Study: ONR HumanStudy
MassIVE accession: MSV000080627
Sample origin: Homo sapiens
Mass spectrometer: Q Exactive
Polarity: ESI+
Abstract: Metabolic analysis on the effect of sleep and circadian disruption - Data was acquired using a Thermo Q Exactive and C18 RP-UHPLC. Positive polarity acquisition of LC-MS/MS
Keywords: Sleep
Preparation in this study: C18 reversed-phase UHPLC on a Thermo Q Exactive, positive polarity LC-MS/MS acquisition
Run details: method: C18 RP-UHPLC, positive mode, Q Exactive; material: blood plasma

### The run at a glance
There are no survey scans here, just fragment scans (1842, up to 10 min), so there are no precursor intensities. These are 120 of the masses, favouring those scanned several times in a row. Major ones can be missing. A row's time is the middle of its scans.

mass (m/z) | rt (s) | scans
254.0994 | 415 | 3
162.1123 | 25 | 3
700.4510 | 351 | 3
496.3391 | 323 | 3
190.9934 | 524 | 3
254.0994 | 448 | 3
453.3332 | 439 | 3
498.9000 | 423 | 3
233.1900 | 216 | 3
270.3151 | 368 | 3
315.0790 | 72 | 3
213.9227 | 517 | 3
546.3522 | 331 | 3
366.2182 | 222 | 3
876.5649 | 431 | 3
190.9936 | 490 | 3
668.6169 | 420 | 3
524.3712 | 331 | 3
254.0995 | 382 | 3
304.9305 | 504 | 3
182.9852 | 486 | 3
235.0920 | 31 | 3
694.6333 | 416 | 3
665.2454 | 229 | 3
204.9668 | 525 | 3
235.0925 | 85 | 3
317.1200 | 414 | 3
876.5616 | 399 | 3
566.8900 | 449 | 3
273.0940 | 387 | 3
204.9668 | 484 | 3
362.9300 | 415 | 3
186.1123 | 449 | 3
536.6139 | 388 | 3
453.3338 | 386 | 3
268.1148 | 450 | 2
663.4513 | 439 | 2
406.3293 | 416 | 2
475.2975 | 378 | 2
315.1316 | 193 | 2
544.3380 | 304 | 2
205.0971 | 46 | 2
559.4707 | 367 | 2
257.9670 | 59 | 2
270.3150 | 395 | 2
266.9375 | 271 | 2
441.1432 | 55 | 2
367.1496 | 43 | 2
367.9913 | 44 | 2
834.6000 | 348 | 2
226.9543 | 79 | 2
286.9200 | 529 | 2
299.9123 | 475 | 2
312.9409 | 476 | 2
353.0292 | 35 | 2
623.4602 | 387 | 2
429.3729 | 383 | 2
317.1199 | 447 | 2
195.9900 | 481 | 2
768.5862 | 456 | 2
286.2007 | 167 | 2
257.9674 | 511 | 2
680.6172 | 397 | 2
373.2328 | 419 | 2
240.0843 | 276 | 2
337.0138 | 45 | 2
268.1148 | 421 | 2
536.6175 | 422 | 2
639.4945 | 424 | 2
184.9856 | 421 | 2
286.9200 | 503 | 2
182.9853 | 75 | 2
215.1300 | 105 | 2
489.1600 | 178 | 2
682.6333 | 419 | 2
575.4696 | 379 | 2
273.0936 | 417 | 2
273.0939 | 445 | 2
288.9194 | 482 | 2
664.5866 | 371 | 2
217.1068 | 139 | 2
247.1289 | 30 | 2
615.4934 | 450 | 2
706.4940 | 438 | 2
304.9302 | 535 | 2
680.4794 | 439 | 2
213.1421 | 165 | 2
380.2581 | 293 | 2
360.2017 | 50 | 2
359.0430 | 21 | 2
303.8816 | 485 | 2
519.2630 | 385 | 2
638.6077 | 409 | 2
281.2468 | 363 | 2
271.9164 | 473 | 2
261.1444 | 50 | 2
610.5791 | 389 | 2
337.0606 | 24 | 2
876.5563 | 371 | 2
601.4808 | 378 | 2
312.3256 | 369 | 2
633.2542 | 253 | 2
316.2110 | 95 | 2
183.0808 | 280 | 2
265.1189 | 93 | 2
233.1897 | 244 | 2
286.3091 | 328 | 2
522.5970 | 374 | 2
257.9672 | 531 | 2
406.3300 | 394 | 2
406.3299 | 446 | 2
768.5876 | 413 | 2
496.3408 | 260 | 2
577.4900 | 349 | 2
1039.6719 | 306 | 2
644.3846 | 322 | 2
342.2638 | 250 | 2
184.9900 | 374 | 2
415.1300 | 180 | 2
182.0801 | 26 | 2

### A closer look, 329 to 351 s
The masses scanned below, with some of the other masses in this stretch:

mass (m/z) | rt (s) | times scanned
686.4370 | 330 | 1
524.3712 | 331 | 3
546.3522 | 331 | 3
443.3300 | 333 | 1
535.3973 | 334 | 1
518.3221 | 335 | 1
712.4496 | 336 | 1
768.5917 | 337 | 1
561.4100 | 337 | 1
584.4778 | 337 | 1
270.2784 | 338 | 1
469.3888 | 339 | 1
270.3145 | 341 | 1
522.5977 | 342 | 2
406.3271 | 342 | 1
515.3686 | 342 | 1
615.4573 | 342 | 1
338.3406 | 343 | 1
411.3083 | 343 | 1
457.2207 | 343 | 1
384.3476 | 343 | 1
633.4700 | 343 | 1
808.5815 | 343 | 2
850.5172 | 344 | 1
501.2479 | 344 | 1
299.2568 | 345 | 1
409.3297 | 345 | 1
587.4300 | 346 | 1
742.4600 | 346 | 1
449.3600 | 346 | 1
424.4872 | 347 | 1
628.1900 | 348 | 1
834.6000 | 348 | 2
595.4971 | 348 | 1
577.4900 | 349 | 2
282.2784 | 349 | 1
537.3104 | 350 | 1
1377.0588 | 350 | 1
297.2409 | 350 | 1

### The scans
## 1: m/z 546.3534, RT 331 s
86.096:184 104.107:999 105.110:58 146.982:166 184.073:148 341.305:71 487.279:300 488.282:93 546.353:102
Mass differences fit C3H9N to 487.279. Peaks explained: 487.279 C23H45NaO7P+, 146.982 C2H5NaO4P+, 104.107 C5H14NO+, 86.096 C5H12N+. C26H54NNaO7P+; most likely C26H54NO7P as [M+Na]+. No structure assigned. Confidence 0.98. Class: Glycerophospholipids.

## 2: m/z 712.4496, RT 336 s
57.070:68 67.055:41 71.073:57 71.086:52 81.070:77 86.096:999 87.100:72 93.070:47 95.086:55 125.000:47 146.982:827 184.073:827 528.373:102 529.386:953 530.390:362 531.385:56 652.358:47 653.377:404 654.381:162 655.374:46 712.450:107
Mass differences fit C3H9N to 653.377. Small ions: 95.086 C7H11+, 86.096 C5H12N+, 81.070 C6H9+, 71.086 C5H11+, 57.070 C4H9+. No formula scored well. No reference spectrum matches.

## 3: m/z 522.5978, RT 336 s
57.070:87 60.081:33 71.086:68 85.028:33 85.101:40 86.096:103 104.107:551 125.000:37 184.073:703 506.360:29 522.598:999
Small ions: 104.107 C5H14NO+, 86.096 C5H12N+, 85.101 C6H13+, 71.086 C5H11+, 57.070 C4H9+. Possible markers: 104.107 (choline). No formula scored well. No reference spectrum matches.

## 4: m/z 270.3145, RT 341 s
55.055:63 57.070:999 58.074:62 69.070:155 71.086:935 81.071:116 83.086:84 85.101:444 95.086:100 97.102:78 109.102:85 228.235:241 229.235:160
Formula candidates: C18H40N+ 0.75. Under C18H40N+: fragment formulas: 85.101 C6H13+, 71.086 C5H11+, 57.070 C4H9+. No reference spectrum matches.

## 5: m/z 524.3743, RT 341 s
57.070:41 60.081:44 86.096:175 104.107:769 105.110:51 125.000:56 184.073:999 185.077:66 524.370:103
Elutes with scan 1, and the two masses fit one molecule, C26H54NO7P, as [M+Na]+ there and [M+H]+ here. Peaks explained: 184.073 C5H15NO4P+, 104.107 C5H14NO+. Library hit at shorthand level: LPC 18:0 | C26H54NO7P | [M+H]+. Branching and the place of the chain on the backbone are not determined. (lysophosphatidylcholine)

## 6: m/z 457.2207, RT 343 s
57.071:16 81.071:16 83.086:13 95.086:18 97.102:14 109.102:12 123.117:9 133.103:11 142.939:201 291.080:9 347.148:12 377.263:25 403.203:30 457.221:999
Mass differences fit SO3 to 377.263. Small ions: 97.102 C7H13+, 95.086 C7H11+, 83.086 C6H11+, 81.071 C6H9+, 57.071 C4H9+. No formula scored well. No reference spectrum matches.

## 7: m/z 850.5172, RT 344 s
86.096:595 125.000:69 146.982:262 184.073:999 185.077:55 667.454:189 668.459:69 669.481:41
Assigned ions: 146.982 C2H5NaO4P+, 86.096 C5H12N+. Ion formula probably C44H78NNaO11P+. Confidence 0.69.

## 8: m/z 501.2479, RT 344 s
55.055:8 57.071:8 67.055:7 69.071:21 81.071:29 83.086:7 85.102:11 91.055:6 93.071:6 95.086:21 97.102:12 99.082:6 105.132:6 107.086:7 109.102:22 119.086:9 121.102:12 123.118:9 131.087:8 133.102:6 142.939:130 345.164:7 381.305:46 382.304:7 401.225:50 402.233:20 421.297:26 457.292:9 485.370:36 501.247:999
Small ions: 121.102 C9H13+, 97.102 C7H13+, 95.086 C7H11+, 81.071 C6H9+, 69.071 C5H9+. No formula scored well. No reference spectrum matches.

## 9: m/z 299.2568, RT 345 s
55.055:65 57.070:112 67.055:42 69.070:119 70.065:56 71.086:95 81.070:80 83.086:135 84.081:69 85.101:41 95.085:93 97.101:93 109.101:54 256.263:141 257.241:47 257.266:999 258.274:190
Assigned product ions: 83.086 C6H11+, 69.070 C5H9+, 57.070 C4H9+. The ion is C18H35O3+. Much of the strong signal is not assigned to this ion.

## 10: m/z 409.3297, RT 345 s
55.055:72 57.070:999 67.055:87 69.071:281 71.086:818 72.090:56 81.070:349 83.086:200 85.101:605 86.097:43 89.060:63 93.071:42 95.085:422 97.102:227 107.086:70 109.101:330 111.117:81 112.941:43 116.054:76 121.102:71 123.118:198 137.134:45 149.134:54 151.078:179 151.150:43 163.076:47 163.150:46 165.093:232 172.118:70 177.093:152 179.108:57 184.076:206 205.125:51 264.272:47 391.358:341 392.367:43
Assigned ions: 85.101 C6H13+, 71.086 C5H11+, 57.070 C4H9+. C25H45O4+; most likely C25H44O4 as [M+H]+. No structure assigned. Confidence 0.71.

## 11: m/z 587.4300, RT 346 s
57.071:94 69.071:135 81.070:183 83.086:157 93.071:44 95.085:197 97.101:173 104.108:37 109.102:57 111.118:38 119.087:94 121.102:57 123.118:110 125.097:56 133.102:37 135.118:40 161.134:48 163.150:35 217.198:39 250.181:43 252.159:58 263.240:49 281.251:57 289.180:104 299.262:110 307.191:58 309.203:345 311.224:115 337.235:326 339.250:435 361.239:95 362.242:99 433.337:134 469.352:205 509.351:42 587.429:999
Peaks explained: 339.250 C18H36NaO4+, 337.235 C18H34NaO4+, 309.203 C16H30NaO4+, 97.101 C7H13+, 95.085 C7H11+, 81.070 C6H9+. Ion formula probably C34H60NaO6+. Confidence 0.53.

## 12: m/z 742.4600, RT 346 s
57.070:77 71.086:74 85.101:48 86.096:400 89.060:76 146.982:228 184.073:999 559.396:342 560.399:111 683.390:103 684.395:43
Mass differences fit C3H9N to 683.390. Small ions: 89.060 C4H9O2+, 86.096 C5H12N+, 71.086 C5H11+, 57.070 C4H9+. No formula scored well. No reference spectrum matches.

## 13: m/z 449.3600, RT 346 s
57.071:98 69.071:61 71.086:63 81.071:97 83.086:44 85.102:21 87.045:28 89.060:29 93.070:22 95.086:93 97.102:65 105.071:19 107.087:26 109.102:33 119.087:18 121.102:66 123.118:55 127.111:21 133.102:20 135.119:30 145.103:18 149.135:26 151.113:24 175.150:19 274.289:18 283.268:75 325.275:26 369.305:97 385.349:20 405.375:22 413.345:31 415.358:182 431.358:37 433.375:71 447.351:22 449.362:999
Small ions: 97.102 C7H13+, 95.086 C7H11+, 81.071 C6H9+, 71.086 C5H11+, 57.071 C4H9+. No formula scored well. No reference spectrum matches.

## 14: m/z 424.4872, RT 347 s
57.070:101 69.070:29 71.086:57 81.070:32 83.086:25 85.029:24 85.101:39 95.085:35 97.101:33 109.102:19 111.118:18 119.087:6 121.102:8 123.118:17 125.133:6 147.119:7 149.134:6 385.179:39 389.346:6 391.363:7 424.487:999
Ion formula probably C29H62N+. Confidence 0.81.

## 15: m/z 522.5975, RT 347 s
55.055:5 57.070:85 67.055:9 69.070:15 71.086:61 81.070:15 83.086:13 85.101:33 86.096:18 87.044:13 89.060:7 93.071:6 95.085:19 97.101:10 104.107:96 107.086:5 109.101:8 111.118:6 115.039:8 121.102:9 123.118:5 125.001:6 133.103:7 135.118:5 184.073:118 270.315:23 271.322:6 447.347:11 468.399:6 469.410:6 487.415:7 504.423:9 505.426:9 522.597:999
Small ions: 104.107 C5H14NO+, 95.085 C7H11+, 85.101 C6H13+, 71.086 C5H11+, 57.070 C4H9+. Possible markers: 104.107 (choline). No formula scored well. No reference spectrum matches.

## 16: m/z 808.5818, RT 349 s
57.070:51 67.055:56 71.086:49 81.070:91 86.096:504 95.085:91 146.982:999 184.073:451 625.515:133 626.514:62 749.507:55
Ion formula probably C44H84NNaO8P+. Confidence 0.77. Class: Glycerophospholipids.

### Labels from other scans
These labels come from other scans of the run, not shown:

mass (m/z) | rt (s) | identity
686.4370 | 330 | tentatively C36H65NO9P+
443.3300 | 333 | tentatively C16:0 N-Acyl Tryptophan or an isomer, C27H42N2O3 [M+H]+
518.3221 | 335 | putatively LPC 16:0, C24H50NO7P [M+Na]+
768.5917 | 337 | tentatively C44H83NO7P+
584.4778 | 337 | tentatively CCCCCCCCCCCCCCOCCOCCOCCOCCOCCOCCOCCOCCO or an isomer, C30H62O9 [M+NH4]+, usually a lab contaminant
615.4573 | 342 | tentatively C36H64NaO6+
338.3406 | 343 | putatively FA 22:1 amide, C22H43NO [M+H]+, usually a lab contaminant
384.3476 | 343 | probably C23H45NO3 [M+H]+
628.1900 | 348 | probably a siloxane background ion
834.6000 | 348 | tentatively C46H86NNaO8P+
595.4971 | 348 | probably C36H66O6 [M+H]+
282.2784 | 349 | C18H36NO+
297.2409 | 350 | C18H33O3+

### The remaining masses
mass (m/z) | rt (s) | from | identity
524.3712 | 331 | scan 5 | putatively LPC 18:0, C26H54NO7P [M+H]+
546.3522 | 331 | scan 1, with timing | probably [M+Na]+ of the molecule that gives 524.3712 (putatively LPC 18:0)
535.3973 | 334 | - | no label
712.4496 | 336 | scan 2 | no label
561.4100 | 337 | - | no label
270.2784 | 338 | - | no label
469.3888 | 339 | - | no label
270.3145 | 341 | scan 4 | no label
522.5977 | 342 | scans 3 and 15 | no label
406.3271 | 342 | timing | probably [M+Na]+ of the molecule that gives 384.3476 (C23H45NO3)
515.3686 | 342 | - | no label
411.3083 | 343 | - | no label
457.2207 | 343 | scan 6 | no label
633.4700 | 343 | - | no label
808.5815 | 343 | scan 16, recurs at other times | tentatively C44H84NNaO8P+ (perhaps background, or a peak's tail)
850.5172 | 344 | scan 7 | tentatively C44H78NNaO11P+
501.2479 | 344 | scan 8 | no label
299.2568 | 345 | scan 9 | probably C18H35O3+ (the spectrum may be mixed)
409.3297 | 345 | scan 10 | probably C25H44O4 [M+H]+
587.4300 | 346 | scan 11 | tentatively C34H60NaO6+
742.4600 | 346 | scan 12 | no label
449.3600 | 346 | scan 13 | no label
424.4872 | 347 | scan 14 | tentatively C29H62N+
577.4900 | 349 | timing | probably [M+H-H2O]+ of the molecule that gives 595.4971 (C36H66O6)
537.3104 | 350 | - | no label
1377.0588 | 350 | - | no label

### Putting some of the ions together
- At 331 s, 2 masses probably come from one molecule, putatively LPC 18:0 (C26H54NO7P): 524.3712 [M+H]+ and 546.3522 [M+Na]+.
- At 343 s, 2 masses probably come from one molecule, C23H45NO3: 384.3476 [M+H]+ and 406.3271 [M+Na]+.
- At 348 s, 2 masses probably come from one molecule, C36H66O6: 595.4971 [M+H]+ and 577.4900 [M+H-H2O]+.